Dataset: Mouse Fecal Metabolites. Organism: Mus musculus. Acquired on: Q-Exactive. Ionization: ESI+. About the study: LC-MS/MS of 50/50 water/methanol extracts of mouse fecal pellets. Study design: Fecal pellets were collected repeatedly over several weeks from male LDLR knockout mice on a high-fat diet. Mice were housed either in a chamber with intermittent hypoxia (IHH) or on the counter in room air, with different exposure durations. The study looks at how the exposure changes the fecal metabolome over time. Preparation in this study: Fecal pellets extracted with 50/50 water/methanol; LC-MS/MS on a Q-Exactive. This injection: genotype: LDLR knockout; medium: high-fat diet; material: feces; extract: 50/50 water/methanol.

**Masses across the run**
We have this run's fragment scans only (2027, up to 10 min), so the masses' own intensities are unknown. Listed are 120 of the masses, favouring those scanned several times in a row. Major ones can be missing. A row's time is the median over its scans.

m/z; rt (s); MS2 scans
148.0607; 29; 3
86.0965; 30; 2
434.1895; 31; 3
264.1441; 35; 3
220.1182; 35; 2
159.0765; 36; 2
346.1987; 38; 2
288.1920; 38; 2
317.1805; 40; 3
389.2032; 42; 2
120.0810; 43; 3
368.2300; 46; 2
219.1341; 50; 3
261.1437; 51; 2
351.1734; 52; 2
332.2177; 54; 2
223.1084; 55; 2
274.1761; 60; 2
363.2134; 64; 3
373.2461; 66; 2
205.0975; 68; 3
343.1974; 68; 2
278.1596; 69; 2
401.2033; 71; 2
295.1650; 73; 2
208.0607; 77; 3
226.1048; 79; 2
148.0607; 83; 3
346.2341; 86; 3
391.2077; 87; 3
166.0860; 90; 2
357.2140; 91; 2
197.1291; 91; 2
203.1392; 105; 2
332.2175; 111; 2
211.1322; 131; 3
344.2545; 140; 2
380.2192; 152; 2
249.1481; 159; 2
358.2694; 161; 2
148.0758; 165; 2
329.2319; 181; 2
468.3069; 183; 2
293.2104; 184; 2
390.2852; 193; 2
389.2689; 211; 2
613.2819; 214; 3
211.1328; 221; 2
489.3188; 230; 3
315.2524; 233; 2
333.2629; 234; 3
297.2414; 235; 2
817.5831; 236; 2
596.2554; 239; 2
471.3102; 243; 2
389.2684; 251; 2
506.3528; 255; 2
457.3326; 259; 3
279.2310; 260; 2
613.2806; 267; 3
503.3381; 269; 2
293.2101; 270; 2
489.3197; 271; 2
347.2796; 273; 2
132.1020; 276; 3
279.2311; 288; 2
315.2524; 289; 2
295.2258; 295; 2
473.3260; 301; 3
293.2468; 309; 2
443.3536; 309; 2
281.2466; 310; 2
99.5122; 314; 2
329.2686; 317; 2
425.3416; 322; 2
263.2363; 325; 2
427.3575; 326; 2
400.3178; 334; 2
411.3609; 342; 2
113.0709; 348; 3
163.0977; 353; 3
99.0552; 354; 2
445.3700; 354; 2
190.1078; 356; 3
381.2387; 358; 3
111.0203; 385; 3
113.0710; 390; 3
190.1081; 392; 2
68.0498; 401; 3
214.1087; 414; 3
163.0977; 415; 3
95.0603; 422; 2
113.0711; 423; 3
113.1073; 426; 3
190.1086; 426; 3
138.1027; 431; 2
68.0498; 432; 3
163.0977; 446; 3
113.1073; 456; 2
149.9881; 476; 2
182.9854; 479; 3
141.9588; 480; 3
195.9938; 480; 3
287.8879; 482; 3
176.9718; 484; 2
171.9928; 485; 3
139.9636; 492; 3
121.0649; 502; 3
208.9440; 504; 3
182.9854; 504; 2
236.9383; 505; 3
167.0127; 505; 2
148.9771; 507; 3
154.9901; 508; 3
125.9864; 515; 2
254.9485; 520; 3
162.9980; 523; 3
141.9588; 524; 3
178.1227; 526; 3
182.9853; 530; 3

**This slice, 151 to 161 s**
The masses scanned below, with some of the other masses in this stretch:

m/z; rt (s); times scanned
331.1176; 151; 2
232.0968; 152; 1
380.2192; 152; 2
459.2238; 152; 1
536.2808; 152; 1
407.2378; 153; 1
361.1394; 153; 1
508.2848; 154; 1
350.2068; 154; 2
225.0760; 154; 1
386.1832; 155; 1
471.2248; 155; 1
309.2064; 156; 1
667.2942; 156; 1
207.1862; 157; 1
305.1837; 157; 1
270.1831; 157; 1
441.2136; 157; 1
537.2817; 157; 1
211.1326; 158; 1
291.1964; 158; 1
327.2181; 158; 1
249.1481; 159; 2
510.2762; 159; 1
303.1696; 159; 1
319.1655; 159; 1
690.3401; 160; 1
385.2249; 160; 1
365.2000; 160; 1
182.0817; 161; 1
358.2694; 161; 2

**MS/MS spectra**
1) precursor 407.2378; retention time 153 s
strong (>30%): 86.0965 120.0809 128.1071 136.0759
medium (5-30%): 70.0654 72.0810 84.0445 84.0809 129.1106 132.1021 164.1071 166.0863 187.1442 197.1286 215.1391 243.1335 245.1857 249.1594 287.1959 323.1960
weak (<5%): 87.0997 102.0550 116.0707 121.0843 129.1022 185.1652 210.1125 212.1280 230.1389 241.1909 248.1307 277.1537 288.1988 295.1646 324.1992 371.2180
By mass alone: 120.0809 C8H10N+, 86.0965 C5H12N+, 84.0809 C5H10N+, 84.0445 C4H6NO+, 72.0810 C4H10N+, 70.0654 C4H8N+. Commonly read as 120.0809 (phenylalanine immonium), 86.0965 (leucine or isoleucine immonium), though other structures fit. Candidate ion formulas, none certain: C18H35N2O8+ 0.11. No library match.

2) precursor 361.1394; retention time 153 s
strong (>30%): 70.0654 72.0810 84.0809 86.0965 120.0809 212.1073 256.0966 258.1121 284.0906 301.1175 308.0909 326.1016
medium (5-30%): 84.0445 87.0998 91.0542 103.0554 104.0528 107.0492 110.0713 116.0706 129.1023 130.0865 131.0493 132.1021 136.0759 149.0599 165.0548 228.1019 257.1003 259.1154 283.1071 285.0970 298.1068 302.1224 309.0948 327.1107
Mass differences fit H2O + NH3 to 326.1016, C2H4O2 to 301.1175. By mass alone: 120.0809 C8H10N+, 116.0706 C5H10NO2+, 86.0965 C5H12N+, 84.0809 C5H10N+, 84.0445 C4H6NO+, 72.0810 C4H10N+, 70.0654 C4H8N+. Commonly read as 120.0809 (phenylalanine immonium), 86.0965 (leucine or isoleucine immonium), 84.0809 (lysine or pipecolate immonium), though other structures fit. Candidate ion formulas, none certain: C18H21N2O6+ 0.42. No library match.

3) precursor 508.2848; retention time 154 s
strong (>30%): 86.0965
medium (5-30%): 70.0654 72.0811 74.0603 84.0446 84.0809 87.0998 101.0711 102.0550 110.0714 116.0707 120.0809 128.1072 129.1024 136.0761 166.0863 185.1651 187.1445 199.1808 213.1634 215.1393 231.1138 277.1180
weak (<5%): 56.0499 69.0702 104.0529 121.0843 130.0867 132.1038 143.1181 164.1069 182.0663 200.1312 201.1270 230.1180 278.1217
Ion formula probably C22H42N3O10+. This ion alone may not settle the call. Confidence 0.73.
Assigned peaks: 70.0654 = C4H8N+; 72.0811 = C4H10N+; 74.0603 = C3H8NO+; 84.0446 = C4H6NO+; 84.0809 = C5H10N+; 86.0965 = C5H12N+; 101.0711 = C4H9N2O+; 102.0550 = C4H8NO2+; 110.0714 = C5H8N3+; 116.0707 = C5H10NO2+; 120.0809 = C8H10N+; 128.1072 = C7H14NO+; 129.1024 = C6H13N2O+; 130.0867 = C6H12NO2+; 136.0761 = C8H10NO+; 143.1181 = C7H15N2O+; 166.0863 = C9H12NO2+; 185.1651 = C10H21N2O+; 187.1445 = C9H19N2O2+; 199.1808 = C11H23N2O+; 213.1634 = C16H21+; 215.1393 = C10H19N2O3+; 230.1180 = C14H16NO2+; 231.1138 = C13H15N2O2+; 277.1180 = C14H17N2O4+

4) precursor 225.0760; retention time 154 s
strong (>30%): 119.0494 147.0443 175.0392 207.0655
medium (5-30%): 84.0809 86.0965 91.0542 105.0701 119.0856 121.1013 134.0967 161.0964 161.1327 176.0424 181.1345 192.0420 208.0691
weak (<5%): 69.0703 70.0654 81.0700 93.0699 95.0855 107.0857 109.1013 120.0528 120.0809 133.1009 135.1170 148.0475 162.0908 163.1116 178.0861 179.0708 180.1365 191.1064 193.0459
Mass differences fit H2O to 207.0655. By mass alone: 119.0856 C9H11+, 105.0701 C8H9+, 91.0542 C7H7+. No confident formula. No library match.

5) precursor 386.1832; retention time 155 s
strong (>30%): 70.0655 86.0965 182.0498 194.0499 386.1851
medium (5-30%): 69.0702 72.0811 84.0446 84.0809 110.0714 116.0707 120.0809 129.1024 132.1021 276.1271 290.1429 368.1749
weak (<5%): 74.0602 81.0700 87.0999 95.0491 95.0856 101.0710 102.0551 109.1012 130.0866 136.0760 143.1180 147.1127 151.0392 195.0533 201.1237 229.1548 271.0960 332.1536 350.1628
Mass differences fit H2O to 368.1749. By mass alone: 120.0809 C8H10N+, 116.0707 C5H10NO2+, 109.1012 C8H13+, 102.0551 C4H8NO2+, 95.0856 C7H11+, 86.0965 C5H12N+, 84.0809 C5H10N+, 84.0446 C4H6NO+, 81.0700 C6H9+, 72.0811 C4H10N+, 70.0655 C4H8N+, 69.0702 C5H9+. Commonly read as 120.0809 (phenylalanine immonium), 86.0965 (leucine or isoleucine immonium), 84.0809 (lysine or pipecolate immonium), though other structures fit. Candidate ion formulas, none certain: C15H32NO8S+ 0.15. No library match.

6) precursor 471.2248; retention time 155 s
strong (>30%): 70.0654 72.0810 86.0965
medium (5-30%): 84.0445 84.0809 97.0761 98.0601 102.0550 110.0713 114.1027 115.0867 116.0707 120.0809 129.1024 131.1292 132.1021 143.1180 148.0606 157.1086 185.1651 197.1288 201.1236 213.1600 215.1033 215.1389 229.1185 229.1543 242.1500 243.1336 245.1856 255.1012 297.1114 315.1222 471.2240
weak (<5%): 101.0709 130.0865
By mass alone: 131.1292 C5H15N4+, 120.0809 C8H10N+, 116.0707 C5H10NO2+, 115.0867 C5H11N2O+, 102.0550 C4H8NO2+, 97.0761 C5H9N2+, 86.0965 C5H12N+, 84.0809 C5H10N+, 84.0445 C4H6NO+, 72.0810 C4H10N+, 70.0654 C4H8N+. Commonly read as 86.0965 (leucine or isoleucine immonium), 84.0809 (lysine or pipecolate immonium), 70.0654 (proline immonium), though other structures fit. No confident formula. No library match.

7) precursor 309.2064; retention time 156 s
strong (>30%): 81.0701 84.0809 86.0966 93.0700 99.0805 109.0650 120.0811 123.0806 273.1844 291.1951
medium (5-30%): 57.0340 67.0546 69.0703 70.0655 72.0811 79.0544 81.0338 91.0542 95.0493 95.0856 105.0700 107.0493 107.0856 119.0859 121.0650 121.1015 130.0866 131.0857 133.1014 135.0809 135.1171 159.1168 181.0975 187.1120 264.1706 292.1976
Mass differences fit H2O to 291.1951, 2 H2O to 273.1844. By mass alone: 135.1171 C10H15+, 133.1014 C10H13+, 131.0857 C10H11+, 120.0811 C8H10N+, 119.0859 C9H11+, 107.0856 C8H11+, 105.0700 C8H9+, 95.0856 C7H11+, 93.0700 C7H9+, 91.0542 C7H7+, 86.0966 C5H12N+, 84.0809 C5H10N+, 81.0701 C6H9+, 79.0544 C6H7+, 72.0811 C4H10N+, 70.0655 C4H8N+, 69.0703 C5H9+, 67.0546 C5H7+, 57.0340 C3H5O+. Commonly read as 120.0811 (phenylalanine immonium), 91.0542 (benzyl or tropylium), 86.0966 (leucine or isoleucine immonium), though other structures fit. Candidate ion formulas, none certain: C19H25N4+ 0.19. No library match.

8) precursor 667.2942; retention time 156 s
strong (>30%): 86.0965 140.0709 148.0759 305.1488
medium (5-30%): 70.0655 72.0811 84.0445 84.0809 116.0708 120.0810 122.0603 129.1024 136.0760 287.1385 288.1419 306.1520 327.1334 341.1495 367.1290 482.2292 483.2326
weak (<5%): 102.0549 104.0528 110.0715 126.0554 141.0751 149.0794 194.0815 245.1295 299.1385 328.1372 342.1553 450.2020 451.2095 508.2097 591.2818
Ion formula probably C34H43N4O10+. Confidence 0.52.
Assigned peaks: 70.0655 = C4H8N+; 72.0811 = C4H10N+; 84.0445 = C4H6NO+; 84.0809 = C5H10N+; 86.0965 = C5H12N+; 110.0715 = C5H8N3+; 116.0708 = C5H10NO2+; 120.0810 = C8H10N+; 122.0603 = C7H8NO+; 129.1024 = C6H13N2O+; 136.0760 = C8H10NO+; 140.0709 = C7H10NO2+; 148.0759 = C9H10NO+; 287.1385 = C16H19N2O3+; 299.1385 = C17H19N2O3+; 305.1488 = C16H21N2O4+; 327.1334 = C18H19N2O4+; 341.1495 = C19H21N2O4+; 367.1290 = C20H19N2O5+; 450.2020 = C25H28N3O5+; 591.2818 = C32H39N4O7+ (C2H4O3 lost)

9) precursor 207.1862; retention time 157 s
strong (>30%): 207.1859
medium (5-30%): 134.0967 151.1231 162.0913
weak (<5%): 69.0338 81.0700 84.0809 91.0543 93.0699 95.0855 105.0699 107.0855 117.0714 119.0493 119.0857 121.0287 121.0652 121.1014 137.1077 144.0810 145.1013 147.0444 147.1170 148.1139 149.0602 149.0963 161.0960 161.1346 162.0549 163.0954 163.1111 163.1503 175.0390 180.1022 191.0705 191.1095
Mass differences fit C4H8 to 151.1231. By mass alone: 151.1231 C9H15N2+, 147.1170 C11H15+, 137.1077 C8H13N2+, 134.0967 C9H12N+, 119.0857 C9H11+, 105.0699 C8H9+, 93.0699 C7H9+, 91.0543 C7H7+, 84.0809 C5H10N+, 81.0700 C6H9+. Commonly read as 84.0809 (lysine or pipecolate immonium), though other structures fit. No confident formula. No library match.

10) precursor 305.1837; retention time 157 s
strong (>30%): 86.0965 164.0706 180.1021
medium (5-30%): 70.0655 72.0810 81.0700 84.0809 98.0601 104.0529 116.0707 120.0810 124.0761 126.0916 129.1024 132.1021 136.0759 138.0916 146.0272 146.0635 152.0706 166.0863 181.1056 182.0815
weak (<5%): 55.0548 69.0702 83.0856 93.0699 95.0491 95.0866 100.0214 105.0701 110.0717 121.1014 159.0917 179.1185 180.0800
Ion formula probably C15H26N2NaO3+. This ion alone may not settle the call. Confidence 0.77.
Assigned peaks: 55.0548 = C4H7+; 69.0702 = C5H9+; 70.0655 = C4H8N+; 72.0810 = C4H10N+; 81.0700 = C6H9+; 83.0856 = C6H11+; 84.0809 = C5H10N+; 86.0965 = C5H12N+; 95.0866 = C7H11+; 98.0601 = C5H8NO+; 105.0701 = C8H9+; 116.0707 = C5H10NO2+; 120.0810 = C8H10N+; 124.0761 = C7H10NO+; 126.0916 = C7H12NO+; 129.1024 = C6H13N2O+; 132.1021 = C6H14NO2+; 136.0759 = C8H10NO+; 138.0916 = C8H12NO+; 152.0706 = C8H10NO2+; 164.0706 = C9H10NO2+; 166.0863 = C9H12NO2+; 180.1021 = C10H14NO2+; 182.0815 = C9H12NO3+

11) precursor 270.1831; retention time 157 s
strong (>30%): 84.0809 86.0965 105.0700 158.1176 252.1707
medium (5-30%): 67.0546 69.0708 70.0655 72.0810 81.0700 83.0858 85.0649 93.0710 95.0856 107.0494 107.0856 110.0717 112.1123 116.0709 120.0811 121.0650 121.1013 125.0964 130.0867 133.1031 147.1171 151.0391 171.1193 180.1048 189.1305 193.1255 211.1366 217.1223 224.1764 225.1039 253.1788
Mass differences fit CH2O2 to 224.1764. Candidate ion formulas, none certain: C11H29NO4P+ 0.64. Under C11H29NO4P+: assigned ions: 252.1707 C11H27NO3P+, 147.1171 C11H15+, 125.0964 C8H13O+, 121.0650 C8H9O+, 120.0811 C8H10N+, 112.1123 C7H14N+, 107.0856 C8H11+, 107.0494 C7H7O+, 105.0700 C8H9+, 95.0856 C7H11+, 93.0710 C7H9+, 86.0965 C5H12N+, 85.0649 C5H9O+, 84.0809 C5H10N+, 83.0858 C6H11+, 81.0700 C6H9+, 72.0810 C4H10N+, 70.0655 C4H8N+, 69.0708 C5H9+, 67.0546 C5H7+. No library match.

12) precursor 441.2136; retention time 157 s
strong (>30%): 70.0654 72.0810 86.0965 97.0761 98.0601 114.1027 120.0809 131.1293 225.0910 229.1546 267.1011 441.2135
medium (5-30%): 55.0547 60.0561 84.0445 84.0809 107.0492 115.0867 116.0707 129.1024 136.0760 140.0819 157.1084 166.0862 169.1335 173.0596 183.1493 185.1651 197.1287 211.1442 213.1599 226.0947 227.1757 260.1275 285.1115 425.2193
Ion formula probably C23H29N4O5+. Confidence 0.59.
Assigned peaks: 55.0547 = C4H7+; 70.0654 = C4H8N+; 72.0810 = C4H10N+; 84.0445 = C4H6NO+; 84.0809 = C5H10N+; 86.0965 = C5H12N+; 97.0761 = C5H9N2+; 98.0601 = C5H8NO+; 107.0492 = C7H7O+; 114.1027 = C5H12N3+; 115.0867 = C5H11N2O+; 116.0707 = C5H10NO2+; 120.0809 = C8H10N+; 129.1024 = C6H13N2O+; 131.1293 = C5H15N4+; 136.0760 = C8H10NO+; 140.0819 = C6H10N3O+; 157.1084 = C6H13N4O+; 166.0862 = C9H12NO2+; 169.1335 = C9H17N2O+; 173.0596 = C11H9O2+; 183.1493 = C10H19N2O+; 185.1651 = C10H21N2O+; 197.1287 = C10H17N2O2+; 211.1442 = C11H19N2O2+; 213.1599 = C11H21N2O2+; 225.0910 = C15H13O2+; 227.1757 = C12H23N2O2+; 229.1546 = C11H21N2O3+; 260.1275 = C15H18NO3+; 267.1011 = C17H15O3+; 285.1115 = C17H17O4+; 441.2135 = precursor

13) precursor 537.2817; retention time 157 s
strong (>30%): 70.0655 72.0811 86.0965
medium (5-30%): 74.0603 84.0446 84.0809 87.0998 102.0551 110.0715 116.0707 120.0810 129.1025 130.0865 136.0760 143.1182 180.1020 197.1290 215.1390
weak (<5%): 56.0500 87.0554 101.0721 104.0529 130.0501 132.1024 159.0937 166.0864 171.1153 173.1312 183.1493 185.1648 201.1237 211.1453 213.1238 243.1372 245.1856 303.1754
By mass alone: 120.0810 C8H10N+, 116.0707 C5H10NO2+, 102.0551 C4H8NO2+, 86.0965 C5H12N+, 84.0809 C5H10N+, 84.0446 C4H6NO+, 74.0603 C3H8NO+, 72.0811 C4H10N+, 70.0655 C4H8N+. Commonly read as 120.0810 (phenylalanine immonium), 86.0965 (leucine or isoleucine immonium), 84.0809 (lysine or pipecolate immonium), though other structures fit. No confident formula. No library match.

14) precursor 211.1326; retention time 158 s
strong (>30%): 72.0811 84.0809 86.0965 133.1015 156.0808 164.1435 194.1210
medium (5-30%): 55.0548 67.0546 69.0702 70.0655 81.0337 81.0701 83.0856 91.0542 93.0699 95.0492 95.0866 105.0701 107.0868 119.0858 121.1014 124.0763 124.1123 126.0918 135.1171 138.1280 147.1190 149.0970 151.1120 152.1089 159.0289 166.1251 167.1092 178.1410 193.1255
Mass differences fit C2H4O2 to 151.1120. By mass alone: 138.1280 C9H16N+, 135.1171 C10H15+, 133.1015 C10H13+, 119.0858 C9H11+, 107.0868 C8H11+, 105.0701 C8H9+, 95.0866 C7H11+, 93.0699 C7H9+, 86.0965 C5H12N+, 83.0856 C6H11+, 81.0701 C6H9+, 72.0811 C4H10N+, 69.0702 C5H9+, 67.0546 C5H7+, 55.0548 C4H7+. Commonly read as 86.0965 (leucine or isoleucine immonium), though other structures fit. No confident formula. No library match.

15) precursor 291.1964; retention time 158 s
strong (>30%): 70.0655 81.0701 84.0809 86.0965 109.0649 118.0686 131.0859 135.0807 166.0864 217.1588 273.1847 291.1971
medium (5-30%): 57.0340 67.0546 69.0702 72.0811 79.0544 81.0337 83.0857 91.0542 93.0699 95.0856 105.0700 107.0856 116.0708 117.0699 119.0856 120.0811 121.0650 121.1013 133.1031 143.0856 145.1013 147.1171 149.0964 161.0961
Mass differences fit H2O to 273.1847. By mass alone: 147.1171 C11H15+, 145.1013 C11H13+, 143.0856 C11H11+, 131.0859 C10H11+, 119.0856 C9H11+, 117.0699 C9H9+, 107.0856 C8H11+, 105.0700 C8H9+, 95.0856 C7H11+, 93.0699 C7H9+, 91.0542 C7H7+, 86.0965 C5H12N+, 84.0809 C5H10N+, 83.0857 C6H11+, 81.0701 C6H9+, 79.0544 C6H7+, 72.0811 C4H10N+, 70.0655 C4H8N+, 69.0702 C5H9+, 67.0546 C5H7+, 57.0340 C3H5O+. Commonly read as 91.0542 (benzyl or tropylium), 86.0965 (leucine or isoleucine immonium), 84.0809 (lysine or pipecolate immonium), though other structures fit. No confident formula. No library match.

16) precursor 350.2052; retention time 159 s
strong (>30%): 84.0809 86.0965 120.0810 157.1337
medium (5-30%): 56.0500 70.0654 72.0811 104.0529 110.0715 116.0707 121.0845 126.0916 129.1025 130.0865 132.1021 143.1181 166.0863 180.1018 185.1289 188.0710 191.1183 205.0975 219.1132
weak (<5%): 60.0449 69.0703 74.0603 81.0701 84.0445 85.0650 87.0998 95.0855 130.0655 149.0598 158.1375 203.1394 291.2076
[M+H]+ of C18H27N3O4; a weak lead is Ala-Leu-Phe, CC(C)CC(NC(=O)C(C)N)C(=O)NC(Cc1ccccc1)C(=O)O or something close to it. Confidence 0.52.
Assigned peaks: 56.0500 = C3H6N+; 69.0703 = C5H9+; 70.0654 = C4H8N+; 72.0811 = C4H10N+; 84.0445 = C4H6NO+; 84.0809 = C5H10N+; 86.0965 = C5H12N+; 110.0715 = C5H8N3+; 116.0707 = C5H10NO2+; 120.0810 = C8H10N+; 126.0916 = C7H12NO+; 129.1025 = C6H13N2O+; 130.0655 = C9H8N+; 130.0865 = C6H12NO2+; 132.1021 = C6H14NO2+; 143.1181 = C7H15N2O+; 149.0598 = C9H9O2+; 157.1337 = C8H17N2O+; 166.0863 = C9H12NO2+; 180.1018 = C10H14NO2+; 185.1289 = C9H17N2O2+; 188.0710 = C11H10NO2+; 191.1183 = C11H15N2O+; 203.1394 = C9H19N2O3+; 205.0975 = C11H13N2O2+; 219.1132 = C12H15N2O2+
Possible structures for C18H27N3O4 [M+H]+ (probability): 4% Ala-Leu-Phe, CC(C)CC(NC(=O)C(C)N)C(=O)NC(Cc1ccccc1)C(=O)O; 4% Leu-Ala-Phe, CC(C)CC(N)C(=O)NC(C)C(=O)NC(Cc1ccccc1)C(=O)O; 3% Ala-Phe-Leu, CC(C)CC(NC(=O)C(Cc1ccccc1)NC(=O)C(C)N)C(=O)O; 89% not listed

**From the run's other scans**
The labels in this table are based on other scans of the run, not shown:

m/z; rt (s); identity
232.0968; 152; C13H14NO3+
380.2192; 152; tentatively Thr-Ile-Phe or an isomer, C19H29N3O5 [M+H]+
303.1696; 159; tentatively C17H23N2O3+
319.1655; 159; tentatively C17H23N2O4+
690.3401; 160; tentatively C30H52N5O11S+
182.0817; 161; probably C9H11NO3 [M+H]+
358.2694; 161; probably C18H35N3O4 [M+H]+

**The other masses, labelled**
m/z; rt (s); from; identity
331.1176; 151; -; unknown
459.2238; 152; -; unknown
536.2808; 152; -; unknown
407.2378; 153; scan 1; unknown
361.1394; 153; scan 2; unknown
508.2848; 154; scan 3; tentatively C22H42N3O10+
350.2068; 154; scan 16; tentatively Ala-Leu-Phe or an isomer, C18H27N3O4 [M+H]+
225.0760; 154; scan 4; unknown
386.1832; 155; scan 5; unknown
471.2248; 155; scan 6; unknown
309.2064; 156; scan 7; unknown
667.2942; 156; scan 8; tentatively C34H43N4O10+
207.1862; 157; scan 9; unknown
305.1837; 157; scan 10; tentatively C15H26N2NaO3+
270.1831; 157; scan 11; unknown
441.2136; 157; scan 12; tentatively C23H29N4O5+
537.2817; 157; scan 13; unknown
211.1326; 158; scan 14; unknown
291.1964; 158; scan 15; unknown
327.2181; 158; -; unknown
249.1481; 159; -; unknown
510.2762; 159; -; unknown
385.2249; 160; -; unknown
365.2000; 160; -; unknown